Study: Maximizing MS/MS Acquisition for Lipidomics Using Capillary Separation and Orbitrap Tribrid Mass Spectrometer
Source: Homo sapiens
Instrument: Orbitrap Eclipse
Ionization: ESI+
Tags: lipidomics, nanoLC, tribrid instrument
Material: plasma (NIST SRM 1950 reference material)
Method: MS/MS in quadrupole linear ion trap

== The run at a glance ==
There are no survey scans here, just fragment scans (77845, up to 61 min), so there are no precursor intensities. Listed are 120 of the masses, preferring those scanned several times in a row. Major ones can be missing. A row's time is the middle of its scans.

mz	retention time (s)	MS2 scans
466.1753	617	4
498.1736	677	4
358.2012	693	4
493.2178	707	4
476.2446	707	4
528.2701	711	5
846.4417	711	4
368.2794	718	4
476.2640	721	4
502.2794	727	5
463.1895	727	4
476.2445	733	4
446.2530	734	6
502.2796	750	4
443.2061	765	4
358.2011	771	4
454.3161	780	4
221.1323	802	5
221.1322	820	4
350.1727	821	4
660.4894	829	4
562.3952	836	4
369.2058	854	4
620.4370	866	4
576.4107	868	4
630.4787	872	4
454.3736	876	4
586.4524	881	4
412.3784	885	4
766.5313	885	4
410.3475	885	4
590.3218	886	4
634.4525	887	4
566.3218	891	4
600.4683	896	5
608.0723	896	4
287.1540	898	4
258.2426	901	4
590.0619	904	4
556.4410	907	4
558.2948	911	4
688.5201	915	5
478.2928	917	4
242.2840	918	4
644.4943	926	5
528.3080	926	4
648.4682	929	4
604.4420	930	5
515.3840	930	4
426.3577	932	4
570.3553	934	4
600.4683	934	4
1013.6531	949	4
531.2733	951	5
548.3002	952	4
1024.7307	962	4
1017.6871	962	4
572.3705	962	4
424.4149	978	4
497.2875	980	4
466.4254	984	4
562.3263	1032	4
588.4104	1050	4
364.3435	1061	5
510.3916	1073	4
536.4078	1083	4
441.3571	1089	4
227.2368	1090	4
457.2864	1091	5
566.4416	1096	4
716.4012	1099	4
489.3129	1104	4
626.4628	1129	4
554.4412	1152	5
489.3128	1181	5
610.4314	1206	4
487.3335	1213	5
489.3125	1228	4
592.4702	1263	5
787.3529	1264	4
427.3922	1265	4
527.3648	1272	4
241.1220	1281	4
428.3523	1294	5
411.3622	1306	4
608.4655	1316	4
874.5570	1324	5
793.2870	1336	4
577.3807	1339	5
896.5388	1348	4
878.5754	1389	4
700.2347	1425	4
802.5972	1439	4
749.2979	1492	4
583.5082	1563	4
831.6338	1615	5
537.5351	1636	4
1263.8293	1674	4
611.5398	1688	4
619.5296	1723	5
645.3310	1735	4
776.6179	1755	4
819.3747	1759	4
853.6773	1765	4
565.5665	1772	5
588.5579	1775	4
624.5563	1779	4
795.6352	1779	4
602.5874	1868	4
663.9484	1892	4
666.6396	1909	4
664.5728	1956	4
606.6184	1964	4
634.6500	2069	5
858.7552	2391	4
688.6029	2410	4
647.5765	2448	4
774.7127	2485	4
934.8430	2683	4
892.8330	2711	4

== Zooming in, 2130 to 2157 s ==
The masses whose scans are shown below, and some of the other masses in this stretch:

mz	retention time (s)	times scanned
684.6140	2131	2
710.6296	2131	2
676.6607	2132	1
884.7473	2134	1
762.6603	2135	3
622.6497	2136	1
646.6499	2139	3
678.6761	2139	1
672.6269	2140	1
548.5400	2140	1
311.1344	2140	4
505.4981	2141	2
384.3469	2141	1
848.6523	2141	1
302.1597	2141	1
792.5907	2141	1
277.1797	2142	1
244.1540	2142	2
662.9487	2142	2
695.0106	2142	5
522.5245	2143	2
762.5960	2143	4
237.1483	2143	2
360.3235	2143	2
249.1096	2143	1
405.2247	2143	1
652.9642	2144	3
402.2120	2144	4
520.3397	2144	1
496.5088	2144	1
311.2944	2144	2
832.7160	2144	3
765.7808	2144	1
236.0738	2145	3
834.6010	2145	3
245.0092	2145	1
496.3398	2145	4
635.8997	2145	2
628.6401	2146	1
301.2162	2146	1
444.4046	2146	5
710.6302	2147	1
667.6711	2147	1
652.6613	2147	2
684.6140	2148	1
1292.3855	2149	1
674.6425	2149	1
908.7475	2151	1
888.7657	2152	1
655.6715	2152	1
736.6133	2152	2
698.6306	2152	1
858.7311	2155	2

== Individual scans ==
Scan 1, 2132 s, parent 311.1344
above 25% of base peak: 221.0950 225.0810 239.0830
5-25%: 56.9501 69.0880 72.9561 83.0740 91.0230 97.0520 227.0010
Reads as siloxane background ion. This scan alone may not settle the call.

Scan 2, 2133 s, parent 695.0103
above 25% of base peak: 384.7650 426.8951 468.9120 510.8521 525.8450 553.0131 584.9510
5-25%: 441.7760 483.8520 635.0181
Reads as inorganic or metal-containing ion.

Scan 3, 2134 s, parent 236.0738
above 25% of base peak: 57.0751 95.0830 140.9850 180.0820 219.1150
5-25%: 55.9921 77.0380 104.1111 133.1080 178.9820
Ion formula probably C12H14NO2S+. This scan alone may not settle the call. Much of the strong signal is not assigned to this ion.

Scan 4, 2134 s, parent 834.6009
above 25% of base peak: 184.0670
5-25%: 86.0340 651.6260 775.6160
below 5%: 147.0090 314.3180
Ion formula C48H85NO8P+; adduct and structure open. Much of the strong signal is not assigned to this ion.

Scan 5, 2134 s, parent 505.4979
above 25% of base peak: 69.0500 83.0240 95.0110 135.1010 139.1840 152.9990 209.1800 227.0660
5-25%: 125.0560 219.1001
No formula scored well. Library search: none.

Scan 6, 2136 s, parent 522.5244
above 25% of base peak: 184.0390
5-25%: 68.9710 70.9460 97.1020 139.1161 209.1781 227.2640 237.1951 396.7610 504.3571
Ion formula probably C34H68NO2+.

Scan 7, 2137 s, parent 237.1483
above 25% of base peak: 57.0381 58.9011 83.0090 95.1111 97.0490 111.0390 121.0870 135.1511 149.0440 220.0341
No formula scored well. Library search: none.

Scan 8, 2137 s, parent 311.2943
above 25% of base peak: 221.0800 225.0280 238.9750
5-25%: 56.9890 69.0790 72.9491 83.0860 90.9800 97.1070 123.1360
Ion formula probably C20H39O2+. Much of the strong signal is not assigned to this ion.

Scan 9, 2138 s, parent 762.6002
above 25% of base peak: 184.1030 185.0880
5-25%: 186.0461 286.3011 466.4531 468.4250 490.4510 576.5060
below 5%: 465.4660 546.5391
Ion formula probably C42H85NO8P+. Much of the strong signal is not assigned to this ion.

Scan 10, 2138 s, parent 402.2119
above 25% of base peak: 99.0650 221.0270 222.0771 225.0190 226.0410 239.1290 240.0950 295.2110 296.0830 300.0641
Reads as siloxane background ion. This scan alone may not settle the call.

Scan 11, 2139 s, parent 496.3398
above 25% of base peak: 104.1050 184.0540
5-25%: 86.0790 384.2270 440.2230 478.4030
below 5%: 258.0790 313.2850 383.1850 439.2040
Ion formula probably C24H51NO7P+. Much of the strong signal is not assigned to this ion.

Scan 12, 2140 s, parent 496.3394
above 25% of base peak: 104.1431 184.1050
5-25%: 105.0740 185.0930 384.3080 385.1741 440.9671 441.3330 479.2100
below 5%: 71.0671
Ion formula C24H51NO7P+; adduct and structure open. This scan alone may not settle the call. Much of the strong signal is not assigned to this ion.

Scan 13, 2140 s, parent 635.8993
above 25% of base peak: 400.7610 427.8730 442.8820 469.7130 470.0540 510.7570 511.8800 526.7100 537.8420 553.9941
Reads as inorganic or metal-containing ion.

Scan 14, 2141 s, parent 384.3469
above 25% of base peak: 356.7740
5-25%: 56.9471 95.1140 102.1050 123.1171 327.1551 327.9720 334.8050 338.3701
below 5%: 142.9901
Ion formula probably C23H46NO3+. Much of the strong signal is not assigned to this ion.

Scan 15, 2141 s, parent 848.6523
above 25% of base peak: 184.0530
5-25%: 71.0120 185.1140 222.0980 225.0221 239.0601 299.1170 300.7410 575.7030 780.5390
Ion formula probably C50H91NO7P+. This scan alone may not settle the call.

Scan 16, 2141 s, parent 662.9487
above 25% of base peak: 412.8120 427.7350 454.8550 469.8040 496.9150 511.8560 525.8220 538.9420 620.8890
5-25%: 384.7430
Reads as inorganic or metal-containing ion.

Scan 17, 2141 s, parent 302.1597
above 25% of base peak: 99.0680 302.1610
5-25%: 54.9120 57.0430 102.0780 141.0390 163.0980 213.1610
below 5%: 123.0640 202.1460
Ion formula C14H24NO6+; adduct and structure open. This scan alone may not settle the call.
Annotated peaks:
  123.0640 C4H11O4+
  141.0390 C3H9O6+
  302.1610 precursor

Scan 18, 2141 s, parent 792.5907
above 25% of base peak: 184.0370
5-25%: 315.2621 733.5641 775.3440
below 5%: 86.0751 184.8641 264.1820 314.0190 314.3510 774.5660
Ion formula probably C46H83NO7P+.
Annotated peaks:
  184.0370 C4H11NO5P+

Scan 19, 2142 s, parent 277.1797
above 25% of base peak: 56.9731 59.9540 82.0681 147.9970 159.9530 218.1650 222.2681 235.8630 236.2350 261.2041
Ion formula probably C17H25O3+. Much of the strong signal is not assigned to this ion.

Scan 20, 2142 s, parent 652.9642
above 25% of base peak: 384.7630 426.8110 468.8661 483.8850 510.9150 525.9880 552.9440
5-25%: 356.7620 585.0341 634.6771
Reads as inorganic or metal-containing ion.

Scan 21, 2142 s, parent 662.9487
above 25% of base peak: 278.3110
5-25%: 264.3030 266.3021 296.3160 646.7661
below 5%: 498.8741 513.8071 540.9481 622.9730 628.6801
Reads as inorganic or metal-containing ion. This scan alone may not settle the call.

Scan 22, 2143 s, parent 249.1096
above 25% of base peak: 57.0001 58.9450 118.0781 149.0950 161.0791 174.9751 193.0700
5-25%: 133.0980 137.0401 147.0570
Ion formula C12H18NaO4+; adduct and structure open. Another ion of the same compound would help confirm this. Much of the strong signal is not assigned to this ion.

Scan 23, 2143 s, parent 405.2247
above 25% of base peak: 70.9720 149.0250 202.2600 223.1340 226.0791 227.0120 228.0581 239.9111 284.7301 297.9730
Ion formula probably C21H34NaO6+. Another ion of the same compound would help confirm this. Much of the strong signal is not assigned to this ion.

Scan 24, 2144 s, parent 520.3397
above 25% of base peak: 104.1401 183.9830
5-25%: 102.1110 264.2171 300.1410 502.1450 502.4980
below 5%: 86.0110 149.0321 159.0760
Ion formula probably C26H51NO7P+. This scan alone may not settle the call. Much of the strong signal is not assigned to this ion.

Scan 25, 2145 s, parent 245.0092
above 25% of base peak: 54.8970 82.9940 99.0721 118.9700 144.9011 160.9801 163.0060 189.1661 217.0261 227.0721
No formula scored well. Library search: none.

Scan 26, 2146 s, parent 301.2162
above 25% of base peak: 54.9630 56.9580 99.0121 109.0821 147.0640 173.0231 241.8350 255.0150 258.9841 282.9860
Ion formula probably C20H29O2+. Much of the strong signal is not assigned to this ion.

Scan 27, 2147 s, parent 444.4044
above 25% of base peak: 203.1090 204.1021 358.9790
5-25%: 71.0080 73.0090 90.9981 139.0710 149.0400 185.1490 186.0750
Ion formula probably C26H54NO4+. Much of the strong signal is not assigned to this ion.

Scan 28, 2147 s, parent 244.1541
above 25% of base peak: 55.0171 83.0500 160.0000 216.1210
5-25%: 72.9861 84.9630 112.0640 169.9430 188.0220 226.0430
Ion formula probably C12H22NO4+.

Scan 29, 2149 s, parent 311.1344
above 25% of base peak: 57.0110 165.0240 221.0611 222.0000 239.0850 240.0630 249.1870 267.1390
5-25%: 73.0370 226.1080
Reads as siloxane background ion. This scan alone may not settle the call.

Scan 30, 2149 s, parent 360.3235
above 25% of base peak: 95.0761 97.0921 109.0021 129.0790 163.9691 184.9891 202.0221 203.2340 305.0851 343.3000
No formula scored well. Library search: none.

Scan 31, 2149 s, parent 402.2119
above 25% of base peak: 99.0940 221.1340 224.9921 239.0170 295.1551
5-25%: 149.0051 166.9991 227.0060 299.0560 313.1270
Reads as siloxane background ion. This scan alone may not settle the call.

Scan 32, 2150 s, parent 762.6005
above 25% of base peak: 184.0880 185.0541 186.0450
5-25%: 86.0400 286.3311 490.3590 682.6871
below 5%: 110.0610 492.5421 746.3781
Ion formula probably C42H85NO8P+. Class: Glycerophospholipids.

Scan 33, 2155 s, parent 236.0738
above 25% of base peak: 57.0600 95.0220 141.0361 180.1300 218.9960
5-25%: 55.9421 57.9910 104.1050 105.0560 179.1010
Ion formula probably C12H14NO2S+. This scan alone may not settle the call. Much of the strong signal is not assigned to this ion.

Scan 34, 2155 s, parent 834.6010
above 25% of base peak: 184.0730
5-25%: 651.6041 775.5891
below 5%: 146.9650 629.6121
[M+H]+ of PC 40:6, C48H84NO8P (rule-based lipid annotation).
Annotated peaks:
  184.0730 C5H15NO4P+
  651.6041 C45H79O2+

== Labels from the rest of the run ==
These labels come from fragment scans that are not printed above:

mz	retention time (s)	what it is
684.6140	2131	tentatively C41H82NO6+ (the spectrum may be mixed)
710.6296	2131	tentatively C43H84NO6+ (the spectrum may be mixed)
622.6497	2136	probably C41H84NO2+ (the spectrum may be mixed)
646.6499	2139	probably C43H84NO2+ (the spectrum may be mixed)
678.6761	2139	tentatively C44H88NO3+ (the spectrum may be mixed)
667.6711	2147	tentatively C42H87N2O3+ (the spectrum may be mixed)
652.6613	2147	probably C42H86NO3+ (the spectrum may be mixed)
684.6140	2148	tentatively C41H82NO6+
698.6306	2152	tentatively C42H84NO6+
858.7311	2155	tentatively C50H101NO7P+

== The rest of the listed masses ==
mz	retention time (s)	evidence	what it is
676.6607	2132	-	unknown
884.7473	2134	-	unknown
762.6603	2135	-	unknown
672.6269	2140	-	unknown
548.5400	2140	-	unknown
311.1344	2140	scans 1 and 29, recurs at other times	probably a siloxane background ion (perhaps background, or a peak's tail)
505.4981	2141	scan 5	unknown
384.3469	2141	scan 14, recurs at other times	tentatively C23H46NO3+ (the spectrum may be mixed) (perhaps background, or a peak's tail)
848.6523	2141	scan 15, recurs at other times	tentatively C50H91NO7P+ (perhaps background, or a peak's tail)
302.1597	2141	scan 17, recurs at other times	probably C14H24NO6+ (perhaps background, or a peak's tail)
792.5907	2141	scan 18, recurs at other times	tentatively C46H83NO7P+ (perhaps background, or a peak's tail)
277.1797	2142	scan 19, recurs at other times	tentatively C17H25O3+ (the spectrum may be mixed) (perhaps background, or a peak's tail)
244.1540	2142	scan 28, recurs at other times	tentatively C12H22NO4+ (perhaps background, or a peak's tail)
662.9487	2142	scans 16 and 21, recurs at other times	probably an inorganic or metal-containing ion (perhaps background, or a peak's tail)
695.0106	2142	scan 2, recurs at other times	probably an inorganic or metal-containing ion (perhaps background, or a peak's tail)
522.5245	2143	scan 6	tentatively C34H68NO2+
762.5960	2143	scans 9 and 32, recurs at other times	tentatively C42H85NO8P+ (the spectrum may be mixed) (perhaps background, or a peak's tail)
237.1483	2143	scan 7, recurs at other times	unknown (perhaps background, or a peak's tail)
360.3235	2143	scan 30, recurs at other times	unknown (perhaps background, or a peak's tail)
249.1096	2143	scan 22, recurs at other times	probably C12H18NaO4+ (the spectrum may be mixed) (perhaps background, or a peak's tail)
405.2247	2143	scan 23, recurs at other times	tentatively C21H34NaO6+ (the spectrum may be mixed) (perhaps background, or a peak's tail)
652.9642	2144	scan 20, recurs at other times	probably an inorganic or metal-containing ion (perhaps background, or a peak's tail)
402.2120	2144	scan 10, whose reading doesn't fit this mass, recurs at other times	unknown (perhaps background, or a peak's tail)
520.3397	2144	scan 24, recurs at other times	tentatively C26H51NO7P+ (the spectrum may be mixed) (perhaps background, or a peak's tail)
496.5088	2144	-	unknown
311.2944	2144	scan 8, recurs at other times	tentatively C20H39O2+ (the spectrum may be mixed) (perhaps background, or a peak's tail)
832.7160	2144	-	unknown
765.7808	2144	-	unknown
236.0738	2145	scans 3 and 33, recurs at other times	tentatively C12H14NO2S+ (the spectrum may be mixed) (perhaps background, or a peak's tail)
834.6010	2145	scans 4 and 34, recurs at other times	PC 40:6, C48H84NO8P [M+H]+ (perhaps background, or a peak's tail)
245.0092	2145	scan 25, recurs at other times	unknown (perhaps background, or a peak's tail)
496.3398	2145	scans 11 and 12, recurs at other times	tentatively C24H51NO7P+ (the spectrum may be mixed) (perhaps background, or a peak's tail)
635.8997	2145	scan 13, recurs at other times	probably an inorganic or metal-containing ion (perhaps background, or a peak's tail)
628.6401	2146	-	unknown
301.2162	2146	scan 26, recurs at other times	tentatively C20H29O2+ (the spectrum may be mixed) (perhaps background, or a peak's tail)
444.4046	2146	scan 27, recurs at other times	tentatively C26H54NO4+ (the spectrum may be mixed) (perhaps background, or a peak's tail)
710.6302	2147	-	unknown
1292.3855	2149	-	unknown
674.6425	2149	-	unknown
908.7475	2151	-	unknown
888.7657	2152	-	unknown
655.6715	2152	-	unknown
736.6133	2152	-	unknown